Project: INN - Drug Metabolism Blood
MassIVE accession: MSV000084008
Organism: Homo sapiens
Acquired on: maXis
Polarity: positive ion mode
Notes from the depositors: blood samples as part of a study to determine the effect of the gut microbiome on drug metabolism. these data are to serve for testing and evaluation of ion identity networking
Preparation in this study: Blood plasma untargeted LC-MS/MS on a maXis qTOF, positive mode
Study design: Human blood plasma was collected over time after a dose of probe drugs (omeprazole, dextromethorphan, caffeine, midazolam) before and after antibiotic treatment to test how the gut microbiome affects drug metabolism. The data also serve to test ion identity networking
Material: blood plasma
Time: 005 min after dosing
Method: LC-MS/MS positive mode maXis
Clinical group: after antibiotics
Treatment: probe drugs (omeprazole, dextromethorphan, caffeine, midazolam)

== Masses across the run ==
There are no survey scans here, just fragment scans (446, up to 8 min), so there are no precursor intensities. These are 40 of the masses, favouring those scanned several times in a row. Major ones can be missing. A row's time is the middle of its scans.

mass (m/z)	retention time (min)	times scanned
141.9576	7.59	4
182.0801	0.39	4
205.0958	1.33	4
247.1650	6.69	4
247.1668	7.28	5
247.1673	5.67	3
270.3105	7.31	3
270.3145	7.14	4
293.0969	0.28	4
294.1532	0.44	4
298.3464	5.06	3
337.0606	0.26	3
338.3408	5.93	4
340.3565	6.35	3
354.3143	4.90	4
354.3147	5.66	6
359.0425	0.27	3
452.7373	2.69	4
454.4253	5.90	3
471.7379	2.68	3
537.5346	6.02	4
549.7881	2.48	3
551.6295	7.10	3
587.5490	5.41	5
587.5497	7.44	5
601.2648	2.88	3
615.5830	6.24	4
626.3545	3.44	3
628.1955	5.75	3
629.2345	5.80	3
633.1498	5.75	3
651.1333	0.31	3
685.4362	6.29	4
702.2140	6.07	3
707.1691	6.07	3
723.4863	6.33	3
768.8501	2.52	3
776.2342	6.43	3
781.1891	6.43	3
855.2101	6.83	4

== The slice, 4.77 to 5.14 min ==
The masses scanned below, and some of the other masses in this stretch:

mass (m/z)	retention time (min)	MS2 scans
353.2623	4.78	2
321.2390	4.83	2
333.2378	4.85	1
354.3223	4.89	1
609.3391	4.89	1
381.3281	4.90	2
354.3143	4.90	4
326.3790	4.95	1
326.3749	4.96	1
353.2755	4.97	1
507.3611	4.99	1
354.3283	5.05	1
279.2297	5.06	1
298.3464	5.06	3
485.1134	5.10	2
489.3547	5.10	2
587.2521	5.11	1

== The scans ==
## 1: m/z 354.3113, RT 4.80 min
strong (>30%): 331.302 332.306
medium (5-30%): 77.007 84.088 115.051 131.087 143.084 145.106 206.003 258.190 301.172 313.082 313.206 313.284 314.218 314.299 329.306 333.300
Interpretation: Ion formula probably C23H41NNa+. This ion alone may not settle the call. Much of the strong signal is not assigned to this ion.

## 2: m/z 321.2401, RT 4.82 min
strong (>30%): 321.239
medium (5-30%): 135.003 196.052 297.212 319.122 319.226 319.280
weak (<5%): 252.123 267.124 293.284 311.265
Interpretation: Composition C20H33O3+; not identified further. A better scan would help confirm this.

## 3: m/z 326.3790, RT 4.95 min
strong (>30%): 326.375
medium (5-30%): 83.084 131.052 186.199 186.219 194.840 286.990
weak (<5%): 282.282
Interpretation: Ion formula probably C22H48N+.

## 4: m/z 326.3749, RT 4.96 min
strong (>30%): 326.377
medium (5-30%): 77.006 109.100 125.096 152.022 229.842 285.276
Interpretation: Ion formula probably C22H48N+. A better scan would help confirm this.

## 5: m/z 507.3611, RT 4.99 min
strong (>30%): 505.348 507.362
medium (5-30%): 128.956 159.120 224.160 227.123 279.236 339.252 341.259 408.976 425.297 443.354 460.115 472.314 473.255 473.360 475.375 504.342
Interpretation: Ion formula probably C28H52NaO6+. A better scan would help confirm this.

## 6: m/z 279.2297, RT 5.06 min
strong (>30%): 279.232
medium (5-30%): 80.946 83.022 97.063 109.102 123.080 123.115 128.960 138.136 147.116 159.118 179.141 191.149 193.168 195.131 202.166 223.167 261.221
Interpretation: Composition C18H31O2+; not identified further. A better scan would help confirm this.

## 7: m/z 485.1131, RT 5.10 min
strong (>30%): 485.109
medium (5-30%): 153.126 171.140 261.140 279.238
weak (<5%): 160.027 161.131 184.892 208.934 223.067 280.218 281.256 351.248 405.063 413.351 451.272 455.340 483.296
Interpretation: Ion formula probably C23H21F3N2NaO3S+. This ion alone may not settle the call.

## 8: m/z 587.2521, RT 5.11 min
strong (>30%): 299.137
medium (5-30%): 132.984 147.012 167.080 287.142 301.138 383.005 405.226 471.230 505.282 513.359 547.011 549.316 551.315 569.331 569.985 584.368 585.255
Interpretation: Tentative formulas, best first: C29H39N4O7S+, score 0.09. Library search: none.

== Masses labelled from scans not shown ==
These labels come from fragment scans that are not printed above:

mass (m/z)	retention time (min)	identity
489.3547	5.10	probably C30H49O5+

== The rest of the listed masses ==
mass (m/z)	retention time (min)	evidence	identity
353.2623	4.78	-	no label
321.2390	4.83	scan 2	probably C20H33O3+
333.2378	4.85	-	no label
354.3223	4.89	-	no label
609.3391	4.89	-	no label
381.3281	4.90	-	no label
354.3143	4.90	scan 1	tentatively C23H41NNa+ (the spectrum may be mixed)
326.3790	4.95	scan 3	tentatively C22H48N+
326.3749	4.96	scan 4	tentatively C22H48N+
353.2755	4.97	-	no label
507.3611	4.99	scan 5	tentatively C28H52NaO6+
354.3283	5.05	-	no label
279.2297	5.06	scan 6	probably C18H31O2+
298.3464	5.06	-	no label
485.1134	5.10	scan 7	tentatively C23H21F3N2NaO3S+
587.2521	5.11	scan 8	no label